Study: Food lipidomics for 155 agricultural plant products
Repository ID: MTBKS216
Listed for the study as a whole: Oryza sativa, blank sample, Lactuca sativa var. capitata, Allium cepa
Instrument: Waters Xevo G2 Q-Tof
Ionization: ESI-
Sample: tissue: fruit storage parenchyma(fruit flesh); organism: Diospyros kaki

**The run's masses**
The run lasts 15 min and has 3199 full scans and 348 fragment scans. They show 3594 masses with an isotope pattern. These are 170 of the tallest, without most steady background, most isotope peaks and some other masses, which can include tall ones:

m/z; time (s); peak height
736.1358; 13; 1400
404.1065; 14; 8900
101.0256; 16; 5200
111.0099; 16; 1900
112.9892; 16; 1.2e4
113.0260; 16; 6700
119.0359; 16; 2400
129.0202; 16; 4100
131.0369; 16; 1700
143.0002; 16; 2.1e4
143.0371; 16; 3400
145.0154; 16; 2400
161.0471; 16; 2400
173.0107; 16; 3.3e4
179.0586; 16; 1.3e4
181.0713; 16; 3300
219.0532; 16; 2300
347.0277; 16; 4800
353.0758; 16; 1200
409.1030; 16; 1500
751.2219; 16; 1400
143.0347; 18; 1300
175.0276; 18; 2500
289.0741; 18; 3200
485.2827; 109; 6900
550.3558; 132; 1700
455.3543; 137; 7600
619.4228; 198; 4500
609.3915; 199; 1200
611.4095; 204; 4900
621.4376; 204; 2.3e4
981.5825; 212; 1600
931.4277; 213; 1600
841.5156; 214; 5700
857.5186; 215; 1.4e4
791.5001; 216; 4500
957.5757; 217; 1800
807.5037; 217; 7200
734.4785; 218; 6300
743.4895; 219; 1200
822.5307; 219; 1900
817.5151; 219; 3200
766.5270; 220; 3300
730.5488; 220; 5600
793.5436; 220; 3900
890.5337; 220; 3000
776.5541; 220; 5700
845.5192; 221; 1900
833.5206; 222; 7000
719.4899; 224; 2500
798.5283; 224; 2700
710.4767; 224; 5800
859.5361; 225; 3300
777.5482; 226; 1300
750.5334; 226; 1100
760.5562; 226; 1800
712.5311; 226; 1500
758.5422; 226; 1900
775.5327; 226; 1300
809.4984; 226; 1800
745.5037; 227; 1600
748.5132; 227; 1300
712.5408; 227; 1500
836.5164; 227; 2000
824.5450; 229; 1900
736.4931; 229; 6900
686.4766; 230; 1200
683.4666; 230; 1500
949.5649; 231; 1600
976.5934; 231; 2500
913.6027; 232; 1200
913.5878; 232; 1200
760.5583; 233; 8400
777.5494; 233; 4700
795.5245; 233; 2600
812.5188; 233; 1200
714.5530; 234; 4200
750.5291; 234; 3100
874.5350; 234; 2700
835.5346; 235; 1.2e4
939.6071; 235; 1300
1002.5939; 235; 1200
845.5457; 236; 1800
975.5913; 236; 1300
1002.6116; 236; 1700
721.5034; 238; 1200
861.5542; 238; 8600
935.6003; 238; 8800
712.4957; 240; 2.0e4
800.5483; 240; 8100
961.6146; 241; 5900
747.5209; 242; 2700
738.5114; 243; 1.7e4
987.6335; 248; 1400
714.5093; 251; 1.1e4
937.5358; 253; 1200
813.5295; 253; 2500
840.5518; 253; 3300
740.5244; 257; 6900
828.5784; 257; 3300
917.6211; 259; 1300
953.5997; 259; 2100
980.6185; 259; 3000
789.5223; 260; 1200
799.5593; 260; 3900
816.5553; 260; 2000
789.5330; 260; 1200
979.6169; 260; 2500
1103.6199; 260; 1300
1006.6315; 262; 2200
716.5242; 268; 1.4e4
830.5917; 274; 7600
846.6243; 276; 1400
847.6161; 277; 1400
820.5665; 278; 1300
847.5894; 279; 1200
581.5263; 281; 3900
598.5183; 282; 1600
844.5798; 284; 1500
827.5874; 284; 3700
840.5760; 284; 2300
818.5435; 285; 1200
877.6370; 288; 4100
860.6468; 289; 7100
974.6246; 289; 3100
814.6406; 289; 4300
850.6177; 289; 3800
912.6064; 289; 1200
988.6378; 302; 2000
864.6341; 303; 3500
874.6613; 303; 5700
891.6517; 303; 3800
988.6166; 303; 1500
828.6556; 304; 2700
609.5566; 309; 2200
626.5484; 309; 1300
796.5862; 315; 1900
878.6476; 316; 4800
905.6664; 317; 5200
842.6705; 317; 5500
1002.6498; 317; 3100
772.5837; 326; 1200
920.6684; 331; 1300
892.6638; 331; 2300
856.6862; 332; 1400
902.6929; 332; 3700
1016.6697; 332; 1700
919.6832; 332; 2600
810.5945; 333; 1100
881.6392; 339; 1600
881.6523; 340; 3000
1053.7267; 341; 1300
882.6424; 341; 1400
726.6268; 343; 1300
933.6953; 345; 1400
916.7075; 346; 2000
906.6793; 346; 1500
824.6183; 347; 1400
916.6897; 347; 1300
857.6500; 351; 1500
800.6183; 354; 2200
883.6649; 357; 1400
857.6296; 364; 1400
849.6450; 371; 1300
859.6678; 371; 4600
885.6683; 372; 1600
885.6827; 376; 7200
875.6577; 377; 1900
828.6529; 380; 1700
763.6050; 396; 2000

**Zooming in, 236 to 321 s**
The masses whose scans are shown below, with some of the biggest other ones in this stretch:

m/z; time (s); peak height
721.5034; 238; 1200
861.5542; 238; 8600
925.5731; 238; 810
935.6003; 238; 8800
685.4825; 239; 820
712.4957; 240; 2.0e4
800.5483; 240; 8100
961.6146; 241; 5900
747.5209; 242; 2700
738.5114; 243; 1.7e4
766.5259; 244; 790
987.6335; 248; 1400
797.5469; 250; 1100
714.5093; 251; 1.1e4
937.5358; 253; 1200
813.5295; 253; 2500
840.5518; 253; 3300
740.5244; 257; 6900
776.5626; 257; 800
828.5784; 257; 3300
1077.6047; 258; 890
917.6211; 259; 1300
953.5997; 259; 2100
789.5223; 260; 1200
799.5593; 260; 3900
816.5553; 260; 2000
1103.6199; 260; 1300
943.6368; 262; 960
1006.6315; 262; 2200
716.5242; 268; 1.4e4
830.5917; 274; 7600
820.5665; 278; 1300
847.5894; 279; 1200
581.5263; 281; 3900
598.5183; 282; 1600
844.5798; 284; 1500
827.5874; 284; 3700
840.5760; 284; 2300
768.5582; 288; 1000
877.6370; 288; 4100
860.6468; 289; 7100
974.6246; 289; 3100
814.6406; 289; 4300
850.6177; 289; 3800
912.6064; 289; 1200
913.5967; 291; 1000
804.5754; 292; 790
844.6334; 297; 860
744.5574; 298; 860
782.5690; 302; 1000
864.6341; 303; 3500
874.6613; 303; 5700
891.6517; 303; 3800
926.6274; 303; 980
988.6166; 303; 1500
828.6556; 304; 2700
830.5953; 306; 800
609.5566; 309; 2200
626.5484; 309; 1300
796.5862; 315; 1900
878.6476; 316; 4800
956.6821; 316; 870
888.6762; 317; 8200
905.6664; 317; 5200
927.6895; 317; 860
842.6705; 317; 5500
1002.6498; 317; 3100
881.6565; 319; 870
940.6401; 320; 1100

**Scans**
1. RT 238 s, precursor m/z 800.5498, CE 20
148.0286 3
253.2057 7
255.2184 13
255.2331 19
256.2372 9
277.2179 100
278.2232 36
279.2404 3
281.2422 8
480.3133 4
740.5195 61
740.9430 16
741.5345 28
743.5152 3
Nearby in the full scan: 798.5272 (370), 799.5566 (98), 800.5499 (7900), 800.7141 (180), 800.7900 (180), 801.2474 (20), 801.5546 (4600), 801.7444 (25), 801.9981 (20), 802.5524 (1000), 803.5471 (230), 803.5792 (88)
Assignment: C43H79NO10P-; most likely C42H78NO8P as [M+HCOO]-. No structure assigned.
Peaks:
255.2331 C16H31O2-
277.2179 C18H29O2-
740.5195 C41H75NO8P- loss of C2H4O2

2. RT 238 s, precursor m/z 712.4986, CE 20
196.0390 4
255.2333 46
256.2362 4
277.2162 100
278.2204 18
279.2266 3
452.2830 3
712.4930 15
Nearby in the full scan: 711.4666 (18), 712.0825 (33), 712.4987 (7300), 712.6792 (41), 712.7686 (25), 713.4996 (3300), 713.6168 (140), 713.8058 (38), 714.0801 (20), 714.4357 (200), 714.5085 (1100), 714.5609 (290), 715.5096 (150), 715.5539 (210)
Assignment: C39H71NO8P-; most likely C39H72NO8P as [M-H]-. No structure assigned.
Peaks:
255.2333 C16H31O2-
277.2162 C18H29O2-
712.4930 C39H71NO8P- (precursor)

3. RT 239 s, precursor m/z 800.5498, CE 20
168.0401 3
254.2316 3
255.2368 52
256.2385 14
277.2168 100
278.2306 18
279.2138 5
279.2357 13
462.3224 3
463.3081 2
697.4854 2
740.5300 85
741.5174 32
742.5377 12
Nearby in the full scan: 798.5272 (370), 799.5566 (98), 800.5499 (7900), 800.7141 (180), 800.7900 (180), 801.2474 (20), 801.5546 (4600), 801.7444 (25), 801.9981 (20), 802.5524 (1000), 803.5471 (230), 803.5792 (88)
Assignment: C43H79NO10P-; most likely C42H78NO8P as [M+HCOO]-. No structure assigned.

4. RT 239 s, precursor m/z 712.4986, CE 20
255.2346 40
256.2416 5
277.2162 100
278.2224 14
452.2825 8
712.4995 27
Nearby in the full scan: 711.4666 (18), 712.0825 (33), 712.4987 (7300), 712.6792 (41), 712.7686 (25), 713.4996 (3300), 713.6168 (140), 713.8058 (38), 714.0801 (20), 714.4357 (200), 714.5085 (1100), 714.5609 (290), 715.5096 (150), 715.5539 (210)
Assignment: C39H71NO8P-; most likely C39H72NO8P as [M-H]-. No structure assigned.
Peaks:
255.2346 C16H31O2-
277.2162 C18H29O2-
452.2825 C21H43NO7P-
712.4995 C39H71NO8P- (precursor)

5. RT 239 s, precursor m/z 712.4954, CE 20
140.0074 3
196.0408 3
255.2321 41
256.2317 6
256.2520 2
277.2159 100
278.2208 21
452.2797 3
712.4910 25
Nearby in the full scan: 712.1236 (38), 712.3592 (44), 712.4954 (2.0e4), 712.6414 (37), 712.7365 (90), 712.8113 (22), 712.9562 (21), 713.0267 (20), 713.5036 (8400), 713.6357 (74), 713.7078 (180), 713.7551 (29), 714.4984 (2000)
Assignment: C39H71NO8P-; most likely C39H72NO8P as [M-H]-. No structure assigned.
Peaks:
255.2321 C16H31O2-
277.2159 C18H29O2-
712.4910 C39H71NO8P- (precursor)

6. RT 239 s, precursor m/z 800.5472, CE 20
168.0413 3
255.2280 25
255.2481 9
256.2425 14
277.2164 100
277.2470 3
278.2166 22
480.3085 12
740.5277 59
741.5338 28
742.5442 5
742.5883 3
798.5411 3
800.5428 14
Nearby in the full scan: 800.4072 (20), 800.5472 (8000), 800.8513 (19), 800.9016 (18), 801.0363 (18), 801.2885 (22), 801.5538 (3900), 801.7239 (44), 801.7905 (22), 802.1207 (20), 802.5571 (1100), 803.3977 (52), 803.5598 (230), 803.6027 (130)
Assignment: C43H79NO10P-; most likely C42H78NO8P as [M+HCOO]-. No structure assigned.
Peaks:
277.2164 C18H29O2-
480.3085 C23H47NO7P-

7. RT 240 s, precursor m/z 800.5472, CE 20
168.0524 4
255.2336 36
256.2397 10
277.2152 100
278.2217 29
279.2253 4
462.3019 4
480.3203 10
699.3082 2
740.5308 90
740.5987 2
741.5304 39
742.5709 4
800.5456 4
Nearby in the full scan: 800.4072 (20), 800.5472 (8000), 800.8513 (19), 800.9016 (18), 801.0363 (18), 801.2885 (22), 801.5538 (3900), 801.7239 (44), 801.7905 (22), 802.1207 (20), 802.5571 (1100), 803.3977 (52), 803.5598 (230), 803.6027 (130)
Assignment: Level 3: PC 16:0_18:3 | C42H78NO8P | [M+HCOO]-.
Peaks:
255.2336 C16H31O2-
277.2152 C18H29O2-
800.5456 C43H79NO10P- (precursor)

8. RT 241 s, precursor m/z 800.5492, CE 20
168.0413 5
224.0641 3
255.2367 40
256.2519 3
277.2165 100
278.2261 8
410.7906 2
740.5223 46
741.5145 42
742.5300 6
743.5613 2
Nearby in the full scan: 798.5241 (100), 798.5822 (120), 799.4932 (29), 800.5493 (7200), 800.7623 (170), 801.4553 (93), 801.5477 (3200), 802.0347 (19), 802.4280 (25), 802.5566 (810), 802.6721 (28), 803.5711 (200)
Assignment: Tentatively the lipid PC 34:3 (C42H78NO8P, [M+HCOO]-).
Peaks:
168.0413 C4H11NO4P-
277.2165 C18H29O2-
740.5223 C41H75NO8P- loss of C2H4O2
741.5145 C41H74O9P- loss of C2H5NO
742.5300 C41H77NO8P- loss of C2H2O2

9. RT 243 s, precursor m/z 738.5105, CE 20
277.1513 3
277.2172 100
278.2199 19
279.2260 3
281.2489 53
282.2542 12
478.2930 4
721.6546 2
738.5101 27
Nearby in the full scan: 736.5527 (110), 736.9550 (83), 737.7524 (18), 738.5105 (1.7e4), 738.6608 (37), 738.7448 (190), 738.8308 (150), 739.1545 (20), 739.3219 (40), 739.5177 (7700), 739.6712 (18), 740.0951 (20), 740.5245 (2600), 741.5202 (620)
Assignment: Level 3: PE 18:1_18:3 | C41H74NO8P | [M-H]-.
Peaks:
277.2172 C18H29O2-
281.2489 C18H33O2-
478.2930 C23H45NO7P-
738.5101 C41H73NO8P- (precursor)

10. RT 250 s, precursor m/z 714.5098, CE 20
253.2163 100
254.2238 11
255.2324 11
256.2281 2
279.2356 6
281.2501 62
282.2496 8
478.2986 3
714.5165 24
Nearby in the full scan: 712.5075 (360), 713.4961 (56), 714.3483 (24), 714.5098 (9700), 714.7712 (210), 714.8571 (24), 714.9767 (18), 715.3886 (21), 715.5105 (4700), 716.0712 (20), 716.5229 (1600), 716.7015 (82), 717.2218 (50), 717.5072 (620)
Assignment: Level 3: PE 16:1_18:1 | C39H74NO8P | [M-H]-.
Peaks:
253.2163 C16H29O2-
255.2324 C16H31O2-
279.2356 C18H31O2-
281.2501 C18H33O2-

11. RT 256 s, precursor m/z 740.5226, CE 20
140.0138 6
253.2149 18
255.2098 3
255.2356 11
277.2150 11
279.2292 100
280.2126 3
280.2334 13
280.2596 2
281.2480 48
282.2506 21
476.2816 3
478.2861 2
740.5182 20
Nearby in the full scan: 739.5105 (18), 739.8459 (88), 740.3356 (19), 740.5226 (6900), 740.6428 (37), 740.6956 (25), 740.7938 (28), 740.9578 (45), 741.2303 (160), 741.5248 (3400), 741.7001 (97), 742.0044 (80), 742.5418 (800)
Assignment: Composition C41H75NO8P-; not identified further.

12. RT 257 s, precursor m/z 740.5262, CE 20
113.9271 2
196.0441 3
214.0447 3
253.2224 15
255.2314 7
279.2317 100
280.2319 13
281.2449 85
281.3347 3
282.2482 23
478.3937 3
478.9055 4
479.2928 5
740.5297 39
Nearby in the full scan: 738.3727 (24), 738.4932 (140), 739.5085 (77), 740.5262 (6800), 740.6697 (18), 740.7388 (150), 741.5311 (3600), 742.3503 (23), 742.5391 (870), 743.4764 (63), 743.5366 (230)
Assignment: C41H75NO8P-; most likely C41H76NO8P as [M-H]-. No structure assigned.

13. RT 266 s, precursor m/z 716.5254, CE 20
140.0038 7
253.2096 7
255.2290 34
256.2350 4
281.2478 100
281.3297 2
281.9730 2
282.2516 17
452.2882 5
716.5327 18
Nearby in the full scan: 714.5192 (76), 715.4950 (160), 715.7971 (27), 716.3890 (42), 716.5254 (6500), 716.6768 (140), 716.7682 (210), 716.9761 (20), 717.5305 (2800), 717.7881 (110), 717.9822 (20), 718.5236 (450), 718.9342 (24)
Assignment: Tentatively the lipid PE 34:1 (C39H76NO8P, [M-H]-).
Peaks:
281.2478 C18H33O2-

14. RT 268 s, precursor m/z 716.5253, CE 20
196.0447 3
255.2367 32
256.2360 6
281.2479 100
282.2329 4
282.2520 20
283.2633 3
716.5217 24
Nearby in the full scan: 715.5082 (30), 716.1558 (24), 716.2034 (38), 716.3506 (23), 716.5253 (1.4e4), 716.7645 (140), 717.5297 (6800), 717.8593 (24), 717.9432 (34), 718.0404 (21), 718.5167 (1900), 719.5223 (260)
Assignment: Tentatively the lipid PE 34:1 (C39H76NO8P, [M-H]-).
Peaks:
281.2479 C18H33O2-
716.5217 C39H75NO8P- (precursor)

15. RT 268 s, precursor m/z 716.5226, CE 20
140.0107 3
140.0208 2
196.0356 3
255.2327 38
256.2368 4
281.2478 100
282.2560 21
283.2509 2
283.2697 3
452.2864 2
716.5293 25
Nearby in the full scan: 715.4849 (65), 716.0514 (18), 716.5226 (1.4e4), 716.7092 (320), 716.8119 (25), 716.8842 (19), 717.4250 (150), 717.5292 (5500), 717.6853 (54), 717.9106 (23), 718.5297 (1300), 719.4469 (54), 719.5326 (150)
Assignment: Lipid: PE 16:0_18:1 (C39H76NO8P, [M-H]-).
Peaks:
255.2327 C16H31O2-
281.2478 C18H33O2-
716.5293 C39H75NO8P- (precursor)

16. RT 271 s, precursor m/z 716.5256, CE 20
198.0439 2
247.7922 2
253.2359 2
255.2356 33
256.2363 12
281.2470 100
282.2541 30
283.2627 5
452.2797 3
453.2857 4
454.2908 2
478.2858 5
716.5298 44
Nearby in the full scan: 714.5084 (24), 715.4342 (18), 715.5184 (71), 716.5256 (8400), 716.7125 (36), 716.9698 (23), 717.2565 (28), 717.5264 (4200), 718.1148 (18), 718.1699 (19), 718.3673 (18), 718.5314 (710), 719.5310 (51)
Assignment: Tentatively the lipid PE 34:1 (C39H76NO8P, [M-H]-).
Peaks:
281.2470 C18H33O2-
283.2627 C18H35O2-
716.5298 C39H75NO8P- (precursor)

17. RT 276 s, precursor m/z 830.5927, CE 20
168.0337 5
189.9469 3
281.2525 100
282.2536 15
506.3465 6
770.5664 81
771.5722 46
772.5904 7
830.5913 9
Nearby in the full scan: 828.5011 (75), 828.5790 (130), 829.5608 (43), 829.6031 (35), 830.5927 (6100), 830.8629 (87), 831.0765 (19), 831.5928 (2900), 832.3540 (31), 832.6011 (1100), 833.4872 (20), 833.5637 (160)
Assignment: C45H85NO10P-; most likely C44H84NO8P as [M+HCOO]-. No structure assigned.
Peaks:
506.3465 C29H48NO6-
770.5664 C43H81NO8P- loss of C2H4O2
830.5913 C45H85NO10P- (precursor)

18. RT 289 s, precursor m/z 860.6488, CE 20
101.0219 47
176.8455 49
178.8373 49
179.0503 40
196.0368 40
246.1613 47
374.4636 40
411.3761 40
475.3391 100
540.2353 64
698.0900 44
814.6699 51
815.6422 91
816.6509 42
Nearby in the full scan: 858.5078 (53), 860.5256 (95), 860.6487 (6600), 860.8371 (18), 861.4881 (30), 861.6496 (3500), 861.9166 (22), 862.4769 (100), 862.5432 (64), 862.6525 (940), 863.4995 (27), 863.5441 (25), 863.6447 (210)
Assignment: Composition C47H90NO12-; not identified further. A better scan would help confirm this. Some main peaks are unassigned, so the spectrum may be mixed.

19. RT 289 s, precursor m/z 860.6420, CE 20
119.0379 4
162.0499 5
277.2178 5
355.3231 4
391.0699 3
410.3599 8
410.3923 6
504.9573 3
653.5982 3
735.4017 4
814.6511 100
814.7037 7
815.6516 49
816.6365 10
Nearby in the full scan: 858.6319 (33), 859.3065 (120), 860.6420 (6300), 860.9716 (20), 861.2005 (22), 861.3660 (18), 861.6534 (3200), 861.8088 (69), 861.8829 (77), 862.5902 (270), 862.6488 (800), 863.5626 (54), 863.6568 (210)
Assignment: Composition C47H90NO12-; not identified further.

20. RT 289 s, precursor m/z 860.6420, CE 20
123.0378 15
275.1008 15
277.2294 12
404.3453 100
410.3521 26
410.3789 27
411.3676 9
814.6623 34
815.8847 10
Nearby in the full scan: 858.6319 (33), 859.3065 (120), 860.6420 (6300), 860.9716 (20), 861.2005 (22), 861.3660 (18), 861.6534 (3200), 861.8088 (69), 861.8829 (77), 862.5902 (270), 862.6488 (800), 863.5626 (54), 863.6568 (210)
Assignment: Composition C47H90NO12-; not identified further. A better scan would help confirm this.
Peaks:
410.3789 C29H48N-

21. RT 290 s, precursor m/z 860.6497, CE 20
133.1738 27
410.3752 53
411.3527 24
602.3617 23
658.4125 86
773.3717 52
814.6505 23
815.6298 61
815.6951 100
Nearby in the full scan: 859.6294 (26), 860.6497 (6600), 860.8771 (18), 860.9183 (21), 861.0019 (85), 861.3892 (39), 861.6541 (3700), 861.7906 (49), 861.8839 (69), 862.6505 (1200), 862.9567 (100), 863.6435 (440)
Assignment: Best ion formula, uncertain: C47H90NO12-. A better scan would help confirm this. Some main peaks are unassigned, so the spectrum may be mixed.

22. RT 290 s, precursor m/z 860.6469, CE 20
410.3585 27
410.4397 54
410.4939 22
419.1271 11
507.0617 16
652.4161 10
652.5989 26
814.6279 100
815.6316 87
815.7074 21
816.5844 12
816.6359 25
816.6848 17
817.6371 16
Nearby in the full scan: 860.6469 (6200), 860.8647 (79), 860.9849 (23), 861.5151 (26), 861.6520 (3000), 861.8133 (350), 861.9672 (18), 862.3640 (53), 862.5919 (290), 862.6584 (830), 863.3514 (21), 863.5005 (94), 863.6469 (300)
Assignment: Best ion formula, uncertain: C47H90NO12-.
Peaks:
410.4397 C27H56NO-
652.5989 C44H78NO2-
815.6316 C46H87O11- loss of CH3NO
816.5844 C44H82NO12- loss of C3H8
817.6371 C46H89O11- loss of HNCO

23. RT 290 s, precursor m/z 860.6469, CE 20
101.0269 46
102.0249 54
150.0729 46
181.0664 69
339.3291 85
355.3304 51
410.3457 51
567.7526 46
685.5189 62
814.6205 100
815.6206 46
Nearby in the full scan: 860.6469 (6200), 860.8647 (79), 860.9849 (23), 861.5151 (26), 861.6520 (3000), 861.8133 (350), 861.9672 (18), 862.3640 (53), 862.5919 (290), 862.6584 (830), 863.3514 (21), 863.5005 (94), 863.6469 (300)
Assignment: Composition C47H90NO12-; not identified further. A better scan would help confirm this.
Peaks:
181.0664 C13H9O-
339.3291 C22H43O2-
410.3457 C28H44NO-
685.5189 C39H73O9-
815.6206 C46H87O11- loss of CH3NO

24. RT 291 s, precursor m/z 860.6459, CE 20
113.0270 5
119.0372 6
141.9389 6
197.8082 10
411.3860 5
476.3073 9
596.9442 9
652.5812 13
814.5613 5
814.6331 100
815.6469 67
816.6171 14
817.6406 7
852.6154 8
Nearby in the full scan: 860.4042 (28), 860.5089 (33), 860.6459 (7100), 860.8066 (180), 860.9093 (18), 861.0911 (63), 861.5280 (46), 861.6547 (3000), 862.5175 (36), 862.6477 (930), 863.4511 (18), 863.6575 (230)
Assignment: Composition C47H90NO12-; not identified further.
Peaks:
411.3860 C26H51O3-
814.6331 C46H88NO10- loss of CH2O2
816.6171 C45H86NO11- loss of C2H4O
817.6406 C46H89O11- loss of HNCO

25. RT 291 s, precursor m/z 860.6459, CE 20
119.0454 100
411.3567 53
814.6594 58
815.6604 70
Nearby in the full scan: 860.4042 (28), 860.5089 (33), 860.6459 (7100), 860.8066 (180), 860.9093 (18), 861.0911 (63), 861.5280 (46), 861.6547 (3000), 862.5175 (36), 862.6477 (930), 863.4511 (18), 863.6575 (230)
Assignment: Best ion formula, uncertain: C47H90NO12-. A better scan would help confirm this. Some main peaks are unassigned, so the spectrum may be mixed.

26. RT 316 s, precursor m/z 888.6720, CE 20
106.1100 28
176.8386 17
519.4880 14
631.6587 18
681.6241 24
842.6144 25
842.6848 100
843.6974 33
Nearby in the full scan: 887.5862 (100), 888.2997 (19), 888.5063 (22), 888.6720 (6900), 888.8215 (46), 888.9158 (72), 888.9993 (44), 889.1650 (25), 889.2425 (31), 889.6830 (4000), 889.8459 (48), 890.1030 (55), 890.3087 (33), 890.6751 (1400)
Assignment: Composition C49H94NO12-; not identified further. A better scan would help confirm this.

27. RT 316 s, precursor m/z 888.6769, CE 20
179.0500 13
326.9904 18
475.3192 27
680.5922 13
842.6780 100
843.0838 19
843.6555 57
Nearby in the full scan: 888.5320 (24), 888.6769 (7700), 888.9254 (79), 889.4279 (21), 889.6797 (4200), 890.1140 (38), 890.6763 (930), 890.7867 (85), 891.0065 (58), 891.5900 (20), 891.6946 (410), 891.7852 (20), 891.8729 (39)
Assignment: Best ion formula, uncertain: C49H94NO12-.
Peaks:
179.0500 C13H7O-
475.3192 C32H43O3-
842.6780 C48H92NO10- loss of CH2O2
843.6555 C48H91O11- loss of CH3NO

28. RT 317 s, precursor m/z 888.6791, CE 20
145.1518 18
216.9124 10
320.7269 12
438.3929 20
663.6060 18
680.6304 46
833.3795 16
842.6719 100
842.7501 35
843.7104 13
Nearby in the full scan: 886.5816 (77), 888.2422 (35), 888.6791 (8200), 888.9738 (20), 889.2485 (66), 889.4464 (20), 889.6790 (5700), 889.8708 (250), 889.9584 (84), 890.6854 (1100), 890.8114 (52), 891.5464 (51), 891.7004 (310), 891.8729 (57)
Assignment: Best ion formula, uncertain: C49H94NO12-. Class: Sphingolipids.
Peaks:
438.3929 C27H52NO3-
663.6060 C46H79O2-
680.6304 C46H82NO2-
842.6719 C48H92NO10- loss of CH2O2

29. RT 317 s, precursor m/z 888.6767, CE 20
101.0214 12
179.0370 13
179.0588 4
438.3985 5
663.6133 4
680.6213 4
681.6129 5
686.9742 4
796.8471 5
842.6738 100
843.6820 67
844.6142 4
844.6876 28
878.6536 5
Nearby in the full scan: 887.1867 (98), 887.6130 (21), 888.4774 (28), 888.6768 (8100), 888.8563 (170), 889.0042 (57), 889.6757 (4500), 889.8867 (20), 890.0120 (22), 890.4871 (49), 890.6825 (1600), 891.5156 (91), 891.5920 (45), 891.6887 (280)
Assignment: Composition C49H94NO12-; not identified further.
Peaks:
438.3985 C27H52NO3-
680.6213 C42H82NO5-
681.6129 C46H81O3-
842.6738 C48H92NO10- loss of CH2O2
844.6142 C46H86NO12- loss of C3H8

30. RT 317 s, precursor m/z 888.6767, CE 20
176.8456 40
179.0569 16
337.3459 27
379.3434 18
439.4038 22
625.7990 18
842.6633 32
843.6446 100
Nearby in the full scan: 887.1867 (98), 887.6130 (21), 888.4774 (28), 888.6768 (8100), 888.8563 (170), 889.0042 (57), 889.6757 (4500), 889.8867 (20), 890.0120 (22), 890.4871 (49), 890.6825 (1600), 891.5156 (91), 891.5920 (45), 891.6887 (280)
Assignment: Best ion formula, uncertain: C49H94NO12-. Class: Sphingolipids.
Peaks:
179.0569 C6H11O6-
337.3459 C23H45O-
842.6633 C48H92NO10- loss of CH2O2

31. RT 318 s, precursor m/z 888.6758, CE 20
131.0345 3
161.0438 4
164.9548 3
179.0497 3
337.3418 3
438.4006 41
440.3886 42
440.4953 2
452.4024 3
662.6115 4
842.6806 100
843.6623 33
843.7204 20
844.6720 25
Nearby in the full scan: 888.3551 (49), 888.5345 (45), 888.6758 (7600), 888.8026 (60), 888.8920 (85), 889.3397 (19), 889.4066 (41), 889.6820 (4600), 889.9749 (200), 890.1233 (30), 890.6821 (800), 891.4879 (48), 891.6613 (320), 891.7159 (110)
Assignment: Composition C49H94NO12-; not identified further.

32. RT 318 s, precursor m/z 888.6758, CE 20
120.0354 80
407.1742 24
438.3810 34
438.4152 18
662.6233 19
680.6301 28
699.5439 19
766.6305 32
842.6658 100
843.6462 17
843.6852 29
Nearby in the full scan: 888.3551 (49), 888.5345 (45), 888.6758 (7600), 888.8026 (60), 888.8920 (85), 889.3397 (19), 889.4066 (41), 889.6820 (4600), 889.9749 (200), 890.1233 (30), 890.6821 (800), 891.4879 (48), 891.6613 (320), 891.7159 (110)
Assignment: Composition C49H94NO12-; not identified further. A better scan would help confirm this.
Peaks:
662.6233 C46H80NO-
680.6301 C46H82NO2-
699.5439 C40H75O9-
842.6658 C48H92NO10- loss of CH2O2

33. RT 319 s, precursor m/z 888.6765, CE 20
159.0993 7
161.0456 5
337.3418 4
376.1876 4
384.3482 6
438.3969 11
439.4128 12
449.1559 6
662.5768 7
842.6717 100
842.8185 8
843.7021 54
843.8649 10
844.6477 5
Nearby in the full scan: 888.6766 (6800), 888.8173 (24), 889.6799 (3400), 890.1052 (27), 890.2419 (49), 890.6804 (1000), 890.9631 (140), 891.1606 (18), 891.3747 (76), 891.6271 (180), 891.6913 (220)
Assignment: Composition C49H94NO12-; not identified further. Class: Sphingolipids. A better scan would help confirm this.
Peaks:
161.0456 C6H9O5-
384.3482 C23H46NO3-
438.3969 C27H52NO3-
439.4128 C28H55O3-
662.5768 C41H76NO5-
842.6717 C48H92NO10- loss of CH2O2
844.6477 C47H90NO11- loss of C2H4O

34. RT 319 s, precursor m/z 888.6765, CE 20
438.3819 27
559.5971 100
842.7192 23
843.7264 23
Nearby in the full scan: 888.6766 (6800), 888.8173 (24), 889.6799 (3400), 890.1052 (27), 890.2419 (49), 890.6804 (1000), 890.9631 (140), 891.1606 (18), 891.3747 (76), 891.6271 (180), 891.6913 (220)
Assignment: Composition C49H94NO12-; not identified further. A better scan would help confirm this.

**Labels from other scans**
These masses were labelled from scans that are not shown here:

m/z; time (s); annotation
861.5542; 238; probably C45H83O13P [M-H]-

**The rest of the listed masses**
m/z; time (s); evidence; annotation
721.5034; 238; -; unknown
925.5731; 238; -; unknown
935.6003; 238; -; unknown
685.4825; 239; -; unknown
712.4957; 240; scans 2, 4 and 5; probably C39H72NO8P [M-H]-
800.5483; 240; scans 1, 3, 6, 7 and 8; PC 16:0_18:3, C42H78NO8P [M+HCOO]-
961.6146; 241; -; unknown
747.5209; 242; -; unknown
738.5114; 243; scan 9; PE 18:1_18:3, C41H74NO8P [M-H]-
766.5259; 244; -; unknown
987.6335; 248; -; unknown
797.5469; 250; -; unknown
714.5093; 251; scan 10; PE 16:1_18:1, C39H74NO8P [M-H]-
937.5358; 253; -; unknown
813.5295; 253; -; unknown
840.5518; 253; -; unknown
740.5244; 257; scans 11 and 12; probably C41H76NO8P [M-H]-
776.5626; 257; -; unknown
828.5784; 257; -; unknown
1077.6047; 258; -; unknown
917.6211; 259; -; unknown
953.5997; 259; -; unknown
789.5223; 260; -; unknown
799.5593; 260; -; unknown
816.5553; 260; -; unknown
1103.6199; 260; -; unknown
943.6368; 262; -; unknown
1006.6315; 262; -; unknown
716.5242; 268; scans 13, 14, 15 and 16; PE 16:0_18:1, C39H76NO8P [M-H]-
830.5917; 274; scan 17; probably C44H84NO8P [M+HCOO]-
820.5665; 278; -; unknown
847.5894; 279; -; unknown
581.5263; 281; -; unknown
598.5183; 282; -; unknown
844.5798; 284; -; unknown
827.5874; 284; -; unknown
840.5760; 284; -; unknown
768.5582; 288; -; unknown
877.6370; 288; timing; probably [M+NO3]- of the molecule that gives 860.6468 (C46H89NO10)
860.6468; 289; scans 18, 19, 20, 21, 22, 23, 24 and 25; probably C47H90NO12- (the spectrum may be mixed), which with 814.6406, 850.6177 and 877.6370 fits [M+HCOO]- of C46H89NO10
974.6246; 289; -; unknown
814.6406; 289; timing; probably [M-H]- of the molecule that gives 860.6468 (C46H89NO10)
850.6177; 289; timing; probably [M+Cl]- of the molecule that gives 860.6468 (C46H89NO10)
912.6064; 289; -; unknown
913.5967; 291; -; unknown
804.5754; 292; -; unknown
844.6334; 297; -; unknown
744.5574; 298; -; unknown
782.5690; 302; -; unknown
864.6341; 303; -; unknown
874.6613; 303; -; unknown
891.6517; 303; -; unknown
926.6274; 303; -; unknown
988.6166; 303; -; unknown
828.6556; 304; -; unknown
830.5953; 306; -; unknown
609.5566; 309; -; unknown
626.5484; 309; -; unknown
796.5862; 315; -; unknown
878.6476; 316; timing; probably [M+Cl]- of the molecule that gives 888.6762 (C48H93NO10)
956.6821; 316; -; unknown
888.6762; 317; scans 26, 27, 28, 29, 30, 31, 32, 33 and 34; probably C49H94NO12-, which with 842.6705, 878.6476 and 905.6664 fits [M+HCOO]- of C48H93NO10
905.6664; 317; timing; probably [M+NO3]- of the molecule that gives 888.6762 (C48H93NO10)
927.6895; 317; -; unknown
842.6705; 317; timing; probably [M-H]- of the molecule that gives 888.6762 (C48H93NO10)
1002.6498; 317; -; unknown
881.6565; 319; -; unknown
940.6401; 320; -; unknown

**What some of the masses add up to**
- At 289 s, 4 masses probably come from one molecule, C46H89NO10: 860.6468 [M+HCOO]-, 814.6406 [M-H]-, 850.6177 [M+Cl]- and 877.6370 [M+NO3]-.
- At 317 s, 4 masses probably come from one molecule, C48H93NO10: 888.6762 [M+HCOO]-, 842.6705 [M-H]-, 878.6476 [M+Cl]- and 905.6664 [M+NO3]-.